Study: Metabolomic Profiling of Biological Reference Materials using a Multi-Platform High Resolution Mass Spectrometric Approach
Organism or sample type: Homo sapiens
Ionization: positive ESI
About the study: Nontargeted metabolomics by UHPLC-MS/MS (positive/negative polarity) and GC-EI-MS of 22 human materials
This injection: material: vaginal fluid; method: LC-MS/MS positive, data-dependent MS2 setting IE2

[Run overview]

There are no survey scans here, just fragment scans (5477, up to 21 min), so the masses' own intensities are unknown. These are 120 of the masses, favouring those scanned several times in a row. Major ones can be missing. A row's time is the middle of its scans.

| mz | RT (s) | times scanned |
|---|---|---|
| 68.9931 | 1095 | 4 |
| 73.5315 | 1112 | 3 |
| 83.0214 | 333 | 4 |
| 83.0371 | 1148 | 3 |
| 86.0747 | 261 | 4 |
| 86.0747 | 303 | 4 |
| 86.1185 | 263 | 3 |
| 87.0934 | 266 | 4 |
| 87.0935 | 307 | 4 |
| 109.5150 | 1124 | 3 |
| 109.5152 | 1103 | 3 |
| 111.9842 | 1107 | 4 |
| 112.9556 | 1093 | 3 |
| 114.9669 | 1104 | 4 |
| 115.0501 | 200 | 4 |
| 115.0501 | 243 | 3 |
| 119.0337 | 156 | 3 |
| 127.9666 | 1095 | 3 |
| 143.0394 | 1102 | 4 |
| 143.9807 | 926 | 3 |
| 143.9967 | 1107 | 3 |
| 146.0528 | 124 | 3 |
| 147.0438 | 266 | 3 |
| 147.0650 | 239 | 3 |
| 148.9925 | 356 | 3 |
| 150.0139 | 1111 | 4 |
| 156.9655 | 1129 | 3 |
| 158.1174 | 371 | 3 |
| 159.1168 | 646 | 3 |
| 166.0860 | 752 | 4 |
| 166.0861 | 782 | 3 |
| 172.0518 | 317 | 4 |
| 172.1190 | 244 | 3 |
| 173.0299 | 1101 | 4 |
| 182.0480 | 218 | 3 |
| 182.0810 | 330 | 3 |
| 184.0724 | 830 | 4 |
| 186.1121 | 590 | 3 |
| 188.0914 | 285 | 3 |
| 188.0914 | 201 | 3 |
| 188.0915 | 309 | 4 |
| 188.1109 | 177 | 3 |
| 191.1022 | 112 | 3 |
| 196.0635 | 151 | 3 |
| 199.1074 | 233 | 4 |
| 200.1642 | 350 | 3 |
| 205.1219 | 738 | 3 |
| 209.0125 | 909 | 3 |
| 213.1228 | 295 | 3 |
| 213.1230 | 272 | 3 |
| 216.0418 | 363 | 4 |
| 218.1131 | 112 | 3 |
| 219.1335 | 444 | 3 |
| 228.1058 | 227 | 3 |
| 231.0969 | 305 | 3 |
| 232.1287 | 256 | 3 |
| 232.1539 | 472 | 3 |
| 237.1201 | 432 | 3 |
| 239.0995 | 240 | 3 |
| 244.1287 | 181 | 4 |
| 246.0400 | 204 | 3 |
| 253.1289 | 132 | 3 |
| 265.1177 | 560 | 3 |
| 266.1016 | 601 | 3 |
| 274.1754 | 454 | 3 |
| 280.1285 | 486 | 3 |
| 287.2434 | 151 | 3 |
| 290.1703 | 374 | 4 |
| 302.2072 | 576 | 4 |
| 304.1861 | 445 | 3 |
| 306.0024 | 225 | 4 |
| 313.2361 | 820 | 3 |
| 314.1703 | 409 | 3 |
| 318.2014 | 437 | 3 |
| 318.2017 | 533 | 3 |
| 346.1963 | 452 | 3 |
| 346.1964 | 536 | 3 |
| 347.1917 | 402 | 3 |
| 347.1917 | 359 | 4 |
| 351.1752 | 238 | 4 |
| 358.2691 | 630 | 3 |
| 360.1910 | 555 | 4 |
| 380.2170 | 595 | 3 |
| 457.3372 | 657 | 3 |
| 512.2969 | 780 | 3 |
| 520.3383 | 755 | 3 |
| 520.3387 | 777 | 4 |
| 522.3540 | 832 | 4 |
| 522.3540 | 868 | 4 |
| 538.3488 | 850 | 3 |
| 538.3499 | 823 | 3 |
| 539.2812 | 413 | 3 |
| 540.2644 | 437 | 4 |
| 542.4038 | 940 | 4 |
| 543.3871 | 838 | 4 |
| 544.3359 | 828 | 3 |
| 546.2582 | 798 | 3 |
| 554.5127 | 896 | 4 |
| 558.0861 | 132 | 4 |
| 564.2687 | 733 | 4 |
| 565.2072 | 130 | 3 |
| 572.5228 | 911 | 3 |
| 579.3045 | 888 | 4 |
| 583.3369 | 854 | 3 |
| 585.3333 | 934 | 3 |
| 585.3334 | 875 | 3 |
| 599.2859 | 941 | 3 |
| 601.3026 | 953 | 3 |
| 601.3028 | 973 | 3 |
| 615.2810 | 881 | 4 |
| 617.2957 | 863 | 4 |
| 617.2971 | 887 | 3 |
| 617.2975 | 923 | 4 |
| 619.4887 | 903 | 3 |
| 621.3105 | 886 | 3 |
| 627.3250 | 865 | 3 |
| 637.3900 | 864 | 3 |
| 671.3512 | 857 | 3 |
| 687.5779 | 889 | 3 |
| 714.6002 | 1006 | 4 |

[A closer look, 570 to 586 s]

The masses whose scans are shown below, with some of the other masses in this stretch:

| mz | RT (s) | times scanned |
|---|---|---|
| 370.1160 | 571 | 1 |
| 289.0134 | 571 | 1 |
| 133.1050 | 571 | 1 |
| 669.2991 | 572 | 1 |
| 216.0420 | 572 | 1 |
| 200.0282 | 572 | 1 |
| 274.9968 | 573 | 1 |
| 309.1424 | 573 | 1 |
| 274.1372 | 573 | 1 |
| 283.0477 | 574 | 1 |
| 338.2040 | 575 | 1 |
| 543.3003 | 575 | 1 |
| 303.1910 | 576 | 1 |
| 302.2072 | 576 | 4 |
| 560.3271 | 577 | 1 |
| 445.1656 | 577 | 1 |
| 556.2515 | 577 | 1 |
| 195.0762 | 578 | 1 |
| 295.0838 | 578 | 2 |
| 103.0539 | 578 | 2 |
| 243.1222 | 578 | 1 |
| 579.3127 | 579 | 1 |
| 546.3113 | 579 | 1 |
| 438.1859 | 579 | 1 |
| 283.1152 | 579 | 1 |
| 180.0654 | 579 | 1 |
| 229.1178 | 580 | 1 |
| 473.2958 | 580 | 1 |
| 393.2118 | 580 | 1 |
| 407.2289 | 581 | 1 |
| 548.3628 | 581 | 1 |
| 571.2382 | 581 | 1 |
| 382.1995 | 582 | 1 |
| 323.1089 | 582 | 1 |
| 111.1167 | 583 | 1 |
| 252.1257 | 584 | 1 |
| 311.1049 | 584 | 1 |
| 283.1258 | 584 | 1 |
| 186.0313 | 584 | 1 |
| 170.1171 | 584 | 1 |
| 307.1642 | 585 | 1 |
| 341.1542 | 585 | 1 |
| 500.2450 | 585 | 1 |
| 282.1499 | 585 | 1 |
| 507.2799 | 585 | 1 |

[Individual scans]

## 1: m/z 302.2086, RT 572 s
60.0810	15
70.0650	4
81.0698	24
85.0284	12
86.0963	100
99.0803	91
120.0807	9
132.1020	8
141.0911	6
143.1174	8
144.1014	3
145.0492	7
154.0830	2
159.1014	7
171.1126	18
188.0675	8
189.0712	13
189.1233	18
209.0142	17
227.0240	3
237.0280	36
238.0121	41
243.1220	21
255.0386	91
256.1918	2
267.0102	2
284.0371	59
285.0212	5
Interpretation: By mass alone: 171.1126 C8H15N2O2+, 159.1014 C8H15O3+, 145.0492 C6H9O4+, 143.1174 C7H15N2O+, 141.0911 C8H13O2+, 132.1020 C6H14NO2+, 120.0807 C8H10N+, 99.0803 C6H11O+, 86.0963 C5H12N+, 85.0284 C4H5O2+, 81.0698 C6H9+, 60.0810 C3H10N+. Often a marker: 86.0963 (leucine or isoleucine immonium); isomers are possible.

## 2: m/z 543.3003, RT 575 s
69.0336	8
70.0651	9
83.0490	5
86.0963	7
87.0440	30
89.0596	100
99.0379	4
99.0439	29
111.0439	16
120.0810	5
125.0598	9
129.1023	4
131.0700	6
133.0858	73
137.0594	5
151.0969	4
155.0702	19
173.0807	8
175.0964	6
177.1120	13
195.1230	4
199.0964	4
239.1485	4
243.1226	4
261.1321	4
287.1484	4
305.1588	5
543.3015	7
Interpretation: C24H47O13+; most likely C24H46O13 as [M+H]+. No structure assigned.
Fragment ions:
  543.3015 = C24H47O13+ precursor
  305.1588 = C14H25O7+
  199.0964 = C10H15O4+
  177.1120 = C8H17O4+
  175.0964 = C8H15O4+
  173.0807 = C8H13O4+
  155.0702 = C8H11O3+
  137.0594 = C8H9O2+
  133.0858 = C6H13O3+
  131.0700 = C6H11O3+
  125.0598 = C7H9O2+
  111.0439 = C6H7O2+
  99.0439 = C5H7O2+
  89.0596 = C4H9O2+
  87.0440 = C4H7O2+
  83.0490 = C5H7O+
  69.0336 = C4H5O+
Ranked candidates for C24H46O13 [M+H]+:
  OCCOCCOCCOCCOCCOC1COC2C(OCCOCCOCCOCCO)COC12 (in silico) (0.09)
  O=C(O)CCCCC(=O)OCCOCCOCCOCCOCCOCCOCCOCCOCCO (0.04)
  something else (0.87)

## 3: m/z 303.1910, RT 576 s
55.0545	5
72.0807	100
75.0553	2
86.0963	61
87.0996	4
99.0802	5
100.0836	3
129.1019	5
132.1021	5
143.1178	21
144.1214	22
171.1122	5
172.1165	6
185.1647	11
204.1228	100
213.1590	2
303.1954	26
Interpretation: C14H27N2O5+; most likely C14H26N2O5 as [M+H]+. No structure assigned. Likely class: Carboxylic acids and derivatives.
Fragment ions:
  204.1228 = C9H18NO4+ loss of C5H9NO
  185.1647 = C10H21N2O+
  171.1122 = C8H15N2O2+
  143.1178 = C7H15N2O+
  132.1021 = C6H14NO2+
  129.1019 = C6H13N2O+
  99.0802 = C6H11O+
  86.0963 = C5H12N+
  72.0807 = C4H10N+
  55.0545 = C4H7+

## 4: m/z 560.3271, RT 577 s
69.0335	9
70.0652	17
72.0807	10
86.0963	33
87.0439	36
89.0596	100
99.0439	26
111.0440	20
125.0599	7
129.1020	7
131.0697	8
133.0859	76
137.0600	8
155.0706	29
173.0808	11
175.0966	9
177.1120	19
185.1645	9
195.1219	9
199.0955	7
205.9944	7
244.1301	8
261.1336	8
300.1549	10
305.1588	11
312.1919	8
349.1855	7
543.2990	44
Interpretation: Comes out with scan 2, and together they fit one molecule, C24H46O13, as [M+H]+ there and [M+NH4]+ here. The ion is then C24H50NO13+.
Fragment ions:
  543.2990 = C24H47O13+ loss of NH3
  305.1588 = C14H25O7+
  261.1336 = C12H21O6+
  199.0955 = C10H15O4+
  195.1219 = C8H19O5+
  177.1120 = C8H17O4+
  175.0966 = C8H15O4+
  173.0808 = C8H13O4+
  155.0706 = C8H11O3+
  137.0600 = C8H9O2+
  133.0859 = C6H13O3+
  131.0697 = C6H11O3+
  125.0599 = C7H9O2+
  111.0440 = C6H7O2+
  99.0439 = C5H7O2+
  89.0596 = C4H9O2+
  87.0439 = C4H7O2+
  69.0335 = C4H5O+

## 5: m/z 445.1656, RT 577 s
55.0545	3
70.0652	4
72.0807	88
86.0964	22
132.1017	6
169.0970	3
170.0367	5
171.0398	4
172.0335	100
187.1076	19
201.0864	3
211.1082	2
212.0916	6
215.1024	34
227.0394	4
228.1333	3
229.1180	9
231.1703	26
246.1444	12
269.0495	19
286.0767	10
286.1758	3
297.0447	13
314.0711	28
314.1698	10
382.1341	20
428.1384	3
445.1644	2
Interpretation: By mass alone: 132.1017 C6H14NO2+, 86.0964 C5H12N+, 72.0807 C4H10N+. Often a marker: 86.0964 (leucine or isoleucine immonium); isomers are possible.

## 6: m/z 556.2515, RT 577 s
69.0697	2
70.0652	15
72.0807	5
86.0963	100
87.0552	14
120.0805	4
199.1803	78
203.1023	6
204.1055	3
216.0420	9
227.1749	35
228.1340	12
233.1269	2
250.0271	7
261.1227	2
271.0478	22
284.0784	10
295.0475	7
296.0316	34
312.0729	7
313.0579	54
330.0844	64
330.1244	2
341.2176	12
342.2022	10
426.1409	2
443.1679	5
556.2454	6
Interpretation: By mass alone: 87.0552 C3H7N2O+, 86.0963 C5H12N+, 70.0652 C4H8N+. Often a marker: 86.0963 (leucine or isoleucine immonium), 70.0652 (proline immonium); isomers are possible.

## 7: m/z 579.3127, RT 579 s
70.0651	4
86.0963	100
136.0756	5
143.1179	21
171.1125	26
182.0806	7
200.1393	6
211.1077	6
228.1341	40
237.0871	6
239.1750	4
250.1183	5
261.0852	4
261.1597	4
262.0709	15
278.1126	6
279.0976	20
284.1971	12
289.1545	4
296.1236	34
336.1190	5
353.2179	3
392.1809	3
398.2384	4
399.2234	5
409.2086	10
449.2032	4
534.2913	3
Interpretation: C27H43N6O8+; most likely C27H42N6O8 as [M+H]+. No structure assigned.
Fragment ions:
  449.2032 = C21H29N4O7+
  409.2086 = C19H29N4O6+
  399.2234 = C18H31N4O6+
  336.1190 = C15H18N3O6+
  296.1236 = C13H18N3O5+
  284.1971 = C14H26N3O3+
  278.1126 = C13H16N3O4+
  262.0709 = C13H12NO5+
  261.1597 = C15H21N2O2+
  250.1183 = C12H16N3O3+
  228.1341 = C10H18N3O3+
  211.1077 = C10H15N2O3+
  200.1393 = C9H18N3O2+
  182.0806 = C9H12NO3+
  171.1125 = C8H15N2O2+
  143.1179 = C7H15N2O+
  136.0756 = C8H10NO+
  86.0963 = C5H12N+

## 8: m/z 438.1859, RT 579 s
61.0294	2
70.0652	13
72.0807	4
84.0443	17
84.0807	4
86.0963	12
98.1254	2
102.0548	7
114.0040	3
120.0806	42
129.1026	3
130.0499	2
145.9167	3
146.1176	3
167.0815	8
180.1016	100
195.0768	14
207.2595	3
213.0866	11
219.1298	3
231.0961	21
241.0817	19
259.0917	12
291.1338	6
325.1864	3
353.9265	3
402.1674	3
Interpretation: C20H28N3O8+; most likely C20H27N3O8 as [M+H]+. No structure assigned.
Fragment ions:
  291.1338 = C15H19N2O4+
  259.0917 = C10H15N2O6+
  241.0817 = C10H13N2O5+
  213.0866 = C9H13N2O4+
  195.0768 = C9H11N2O3+
  180.1016 = C10H14NO2+
  167.0815 = C8H11N2O2+
  120.0806 = C8H10N+
  102.0548 = C4H8NO2+
  86.0963 = C5H12N+
  84.0807 = C5H10N+
  84.0443 = C4H6NO+
  70.0652 = C4H8N+
Ranked candidates for C20H27N3O8 [M+H]+:
  COC(=O)C(Cc1ccccc1)NC(=O)C(CCC(=O)O)NC(=O)C(N)CCC(=O)O (in silico) (0.23)
  something else (0.77)

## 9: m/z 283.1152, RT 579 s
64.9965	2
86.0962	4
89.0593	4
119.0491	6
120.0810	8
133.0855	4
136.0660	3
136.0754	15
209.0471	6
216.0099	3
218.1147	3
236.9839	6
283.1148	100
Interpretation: By mass alone: 136.0754 C8H10NO+, 133.0855 C6H13O3+, 120.0810 C8H10N+, 89.0593 C4H9O2+, 86.0962 C5H12N+. Often a marker: 136.0754 (tyrosine immonium), 133.0855 (polyethylene glycol unit), 120.0810 (phenylalanine immonium); isomers are possible.

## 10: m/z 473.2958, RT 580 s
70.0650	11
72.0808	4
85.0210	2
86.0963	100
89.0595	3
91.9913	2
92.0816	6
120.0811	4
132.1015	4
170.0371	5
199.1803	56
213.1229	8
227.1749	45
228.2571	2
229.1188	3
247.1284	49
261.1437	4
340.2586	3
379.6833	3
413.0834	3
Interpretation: C22H41N4O7+; most likely C22H40N4O7 as [M+H]+. No structure assigned.
Fragment ions:
  261.1437 = C11H21N2O5+
  247.1284 = C10H19N2O5+
  227.1749 = C12H23N2O2+
  213.1229 = C10H17N2O3+
  199.1803 = C11H23N2O+
  132.1015 = C6H14NO2+
  86.0963 = C5H12N+
  70.0650 = C4H8N+

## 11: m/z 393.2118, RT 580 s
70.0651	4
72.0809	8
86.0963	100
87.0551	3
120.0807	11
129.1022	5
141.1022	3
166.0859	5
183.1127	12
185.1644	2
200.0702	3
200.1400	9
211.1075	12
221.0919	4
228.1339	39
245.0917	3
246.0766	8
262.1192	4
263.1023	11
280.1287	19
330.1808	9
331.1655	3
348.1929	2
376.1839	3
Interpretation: Tentatively Leu-Asn-Phe, CC(C)CC(N)C(=O)NC(CC(N)=O)C(=O)NC(Cc1ccccc1)C(=O)O or a related isomer (C19H28N4O5, [M+H]+). Likely class: Polypeptides.
Fragment ions:
  330.1808 = C18H24N3O3+ loss of CH5NO2
  280.1287 = C13H18N3O4+
  263.1023 = C13H15N2O4+
  246.0766 = C13H12NO4+
  228.1339 = C10H18N3O3+
  211.1075 = C10H15N2O3+
  200.1400 = C9H18N3O2+
  183.1127 = C9H15N2O2+
  166.0859 = C9H12NO2+
  129.1022 = C6H13N2O+
  120.0807 = C8H10N+
  86.0963 = C5H12N+
  72.0809 = C4H10N+
  70.0651 = C4H8N+
Ranked candidates for C19H28N4O5 [M+H]+:
  Leu-Asn-Phe, CC(C)CC(N)C(=O)NC(CC(N)=O)C(=O)NC(Cc1ccccc1)C(=O)O (0.30)
  Ile-Asn-Phe, CCC(C)C(N)C(=O)NC(CC(N)=O)C(=O)NC(Cc1ccccc1)C(=O)O (0.10)
  something else (0.60)

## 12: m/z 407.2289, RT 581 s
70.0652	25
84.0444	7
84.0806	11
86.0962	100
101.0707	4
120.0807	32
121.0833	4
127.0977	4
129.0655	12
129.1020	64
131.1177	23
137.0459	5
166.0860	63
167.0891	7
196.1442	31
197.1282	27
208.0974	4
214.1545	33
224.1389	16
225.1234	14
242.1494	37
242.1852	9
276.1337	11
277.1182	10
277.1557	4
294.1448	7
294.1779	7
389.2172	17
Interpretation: Tentatively Gln-Ile-Phe, CCC(C)C(NC(=O)C(N)CCC(N)=O)C(=O)NC(Cc1ccccc1)C(=O)O or a related isomer (C20H30N4O5, [M+H]+). Likely class: Polypeptides.
Fragment ions:
  389.2172 = C20H29N4O4+ loss of H2O
  294.1448 = C14H20N3O4+
  277.1182 = C14H17N2O4+
  276.1337 = C14H18N3O3+
  242.1852 = C12H24N3O2+
  242.1494 = C11H20N3O3+
  225.1234 = C11H17N2O3+
  224.1389 = C11H18N3O2+
  214.1545 = C10H20N3O2+
  208.0974 = C11H14NO3+
  197.1282 = C10H17N2O2+
  196.1442 = C10H18N3O+
  166.0860 = C9H12NO2+
  137.0459 = C5H5N4O+
  131.1177 = C6H15N2O+
  129.1020 = C6H13N2O+
  129.0655 = C5H9N2O2+
  127.0977 = C5H11N4+
  120.0807 = C8H10N+
  101.0707 = C4H9N2O+
  86.0962 = C5H12N+
  84.0806 = C5H10N+
  84.0444 = C4H6NO+
  70.0652 = C4H8N+
Ranked candidates for C20H30N4O5 [M+H]+:
  Gln-Ile-Phe, CCC(C)C(NC(=O)C(N)CCC(N)=O)C(=O)NC(Cc1ccccc1)C(=O)O (0.26)
  Gln-Leu-Phe, CC(C)CC(NC(=O)C(N)CCC(N)=O)C(=O)NC(Cc1ccccc1)C(=O)O (0.08)
  something else (0.66)

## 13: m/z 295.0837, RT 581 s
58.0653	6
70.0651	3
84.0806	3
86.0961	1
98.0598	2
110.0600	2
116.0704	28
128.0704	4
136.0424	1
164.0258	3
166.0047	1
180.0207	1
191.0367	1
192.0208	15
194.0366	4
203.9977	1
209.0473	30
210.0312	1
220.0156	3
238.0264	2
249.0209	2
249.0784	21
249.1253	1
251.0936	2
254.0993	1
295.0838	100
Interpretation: C14H16ClN2O3+; most likely C14H15ClN2O3 as [M+H]+. No structure assigned. Likely class: Carboxylic acids and derivatives.
Fragment ions:
  295.0838 = C14H16ClN2O3+ precursor
  251.0936 = C13H16ClN2O+ loss of CO2
  249.0784 = C13H14ClN2O+ loss of CH2O2
  238.0264 = C11H9ClNO3+ loss of C3H7N
  220.0156 = C11H7ClNO2+ loss of C3H9NO
  209.0473 = C10H10ClN2O+ loss of C4H6O2
  194.0366 = C10H9ClNO+
  192.0208 = C10H7ClNO+
  164.0258 = C9H7ClN+
  128.0704 = C6H10NO2+
  116.0704 = C5H10NO2+
  110.0600 = C6H8NO+
  98.0598 = C5H8NO+
  84.0806 = C5H10N+
  70.0651 = C4H8N+
  58.0653 = C3H8N+

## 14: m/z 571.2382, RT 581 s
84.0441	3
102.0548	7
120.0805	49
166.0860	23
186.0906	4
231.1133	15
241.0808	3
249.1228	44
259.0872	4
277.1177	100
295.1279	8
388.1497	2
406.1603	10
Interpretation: C28H35N4O9+; most likely C28H34N4O9 as [M+H]+. No structure assigned. Likely class: Polypeptides.
Fragment ions:
  406.1603 = C19H24N3O7+
  295.1279 = C14H19N2O5+
  277.1177 = C14H17N2O4+
  249.1228 = C13H17N2O3+
  231.1133 = C13H15N2O2+
  186.0906 = C12H12NO+
  166.0860 = C9H12NO2+
  120.0805 = C8H10N+
  102.0548 = C4H8NO2+
Ranked candidates for C28H34N4O9 [M+H]+:
  NC(Cc1ccccc1)C(=O)NC(CCC(=O)O)C(=O)NC(CCC(=O)O)C(=O)NC(Cc1ccccc1)C(=O)O (in silico) (0.15)
  something else (0.85)

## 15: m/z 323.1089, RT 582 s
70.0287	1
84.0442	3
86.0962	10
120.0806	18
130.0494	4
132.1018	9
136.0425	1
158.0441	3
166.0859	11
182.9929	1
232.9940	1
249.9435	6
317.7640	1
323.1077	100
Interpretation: Candidate ion formulas, none certain: C12H23N2O4S2+ 0.57. If right, neutral C12H22N2O4S2, [M+H]+. Assuming C12H23N2O4S2+: assigned ions: 166.0859 C9H12NO2+, 158.0441 C6H8NO4+, 136.0425 C4H10NO2S+, 132.1018 C6H14NO2+, 130.0494 C5H8NO3+, 120.0806 C8H10N+, 86.0962 C5H12N+, 84.0442 C4H6NO+, 70.0287 C3H4NO+.

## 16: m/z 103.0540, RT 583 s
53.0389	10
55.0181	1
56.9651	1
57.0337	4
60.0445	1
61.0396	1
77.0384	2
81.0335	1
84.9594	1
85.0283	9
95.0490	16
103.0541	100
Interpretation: Composition C8H7+; not identified further.

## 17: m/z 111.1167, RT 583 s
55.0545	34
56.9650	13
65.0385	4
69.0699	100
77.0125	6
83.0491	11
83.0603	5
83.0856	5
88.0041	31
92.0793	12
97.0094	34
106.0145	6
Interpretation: Composition C8H15+; not identified further.
Fragment ions:
  83.0856 = C6H11+ loss of C2H4
  69.0699 = C5H9+ loss of C3H6
  55.0545 = C4H7+ loss of C4H8

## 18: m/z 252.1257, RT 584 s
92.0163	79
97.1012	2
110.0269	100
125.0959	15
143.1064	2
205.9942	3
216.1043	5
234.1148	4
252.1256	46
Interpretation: Formula C10H21NO4S ([M+H]+), rings plus double bonds: 1. No structure assigned.
Fragment ions:
  252.1256 = C10H22NO4S+ precursor
  216.1043 = C10H18NO2S+ loss of 2 H2O
  125.0959 = C8H13O+
  110.0269 = C2H8NO2S+
  92.0163 = C2H6NOS+

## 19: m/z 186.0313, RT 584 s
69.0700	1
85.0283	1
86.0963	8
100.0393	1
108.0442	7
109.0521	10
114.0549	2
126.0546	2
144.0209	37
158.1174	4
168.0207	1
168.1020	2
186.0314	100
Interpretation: C8H9ClNO2+; most likely C8H8ClNO2 as [M+H]+. No structure assigned.
Fragment ions:
  186.0314 = C8H9ClNO2+ precursor
  144.0209 = C6H7ClNO+ loss of C2H2O
  126.0546 = C6H8NO2+ loss of C2HCl
  114.0549 = C5H8NO2+ loss of C3HCl
  109.0521 = C6H7NO+•
  108.0442 = C6H6NO+ loss of C2H3ClO
Ranked candidates for C8H8ClNO2 [M+H]+:
  N-(3-chloro-4-hydroxyphenyl)acetamide, CC(=O)Nc1ccc(O)c(Cl)c1 (0.41)
  something else (0.59)

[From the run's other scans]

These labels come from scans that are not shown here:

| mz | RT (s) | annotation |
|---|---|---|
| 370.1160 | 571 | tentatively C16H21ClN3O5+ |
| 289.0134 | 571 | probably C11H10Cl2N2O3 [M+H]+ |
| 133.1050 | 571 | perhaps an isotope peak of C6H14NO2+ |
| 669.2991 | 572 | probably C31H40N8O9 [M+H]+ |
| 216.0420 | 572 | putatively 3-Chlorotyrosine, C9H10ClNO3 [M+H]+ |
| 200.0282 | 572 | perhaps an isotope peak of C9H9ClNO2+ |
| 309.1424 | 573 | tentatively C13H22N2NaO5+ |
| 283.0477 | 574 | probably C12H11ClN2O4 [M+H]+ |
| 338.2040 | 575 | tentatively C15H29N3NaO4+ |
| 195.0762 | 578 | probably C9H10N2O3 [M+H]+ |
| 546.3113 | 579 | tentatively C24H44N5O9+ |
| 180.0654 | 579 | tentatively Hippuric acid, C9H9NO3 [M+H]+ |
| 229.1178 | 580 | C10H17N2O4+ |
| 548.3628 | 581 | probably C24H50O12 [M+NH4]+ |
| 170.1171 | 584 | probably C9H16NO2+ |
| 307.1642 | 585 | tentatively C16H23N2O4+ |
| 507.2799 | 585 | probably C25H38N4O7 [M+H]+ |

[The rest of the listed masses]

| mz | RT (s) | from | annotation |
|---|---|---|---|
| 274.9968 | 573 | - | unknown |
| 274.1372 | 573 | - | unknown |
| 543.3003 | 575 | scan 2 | probably C24H46O13 [M+H]+ |
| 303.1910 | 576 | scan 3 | probably C14H26N2O5 [M+H]+ |
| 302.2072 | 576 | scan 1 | unknown |
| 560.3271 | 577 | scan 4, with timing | probably [M+NH4]+ of the molecule that gives 543.3003 (C24H46O13) |
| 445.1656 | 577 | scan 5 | unknown |
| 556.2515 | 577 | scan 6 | unknown |
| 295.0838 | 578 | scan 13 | probably C14H15ClN2O3 [M+H]+ |
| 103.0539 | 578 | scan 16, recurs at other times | probably C8H7+ (perhaps background, or a peak's tail) |
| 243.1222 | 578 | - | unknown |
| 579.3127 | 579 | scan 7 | probably C27H42N6O8 [M+H]+ |
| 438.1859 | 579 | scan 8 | probably C20H27N3O8 [M+H]+ |
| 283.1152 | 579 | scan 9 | unknown |
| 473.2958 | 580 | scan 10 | probably C22H40N4O7 [M+H]+ |
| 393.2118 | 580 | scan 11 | tentatively Leu-Asn-Phe or an isomer, C19H28N4O5 [M+H]+ |
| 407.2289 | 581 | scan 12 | tentatively Gln-Ile-Phe or an isomer, C20H30N4O5 [M+H]+ |
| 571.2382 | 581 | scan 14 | probably C28H34N4O9 [M+H]+ |
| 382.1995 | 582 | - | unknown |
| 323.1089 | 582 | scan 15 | unknown |
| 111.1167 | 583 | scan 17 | C8H15+ |
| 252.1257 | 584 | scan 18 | probably C10H21NO4S [M+H]+ |
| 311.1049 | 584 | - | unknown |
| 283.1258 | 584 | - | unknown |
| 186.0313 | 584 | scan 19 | probably C8H8ClNO2 [M+H]+ |
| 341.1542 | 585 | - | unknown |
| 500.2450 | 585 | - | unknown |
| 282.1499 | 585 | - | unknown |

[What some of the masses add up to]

- At 575 s, 2 masses probably come from one molecule, C24H46O13: 543.3003 [M+H]+ and 560.3271 [M+NH4]+.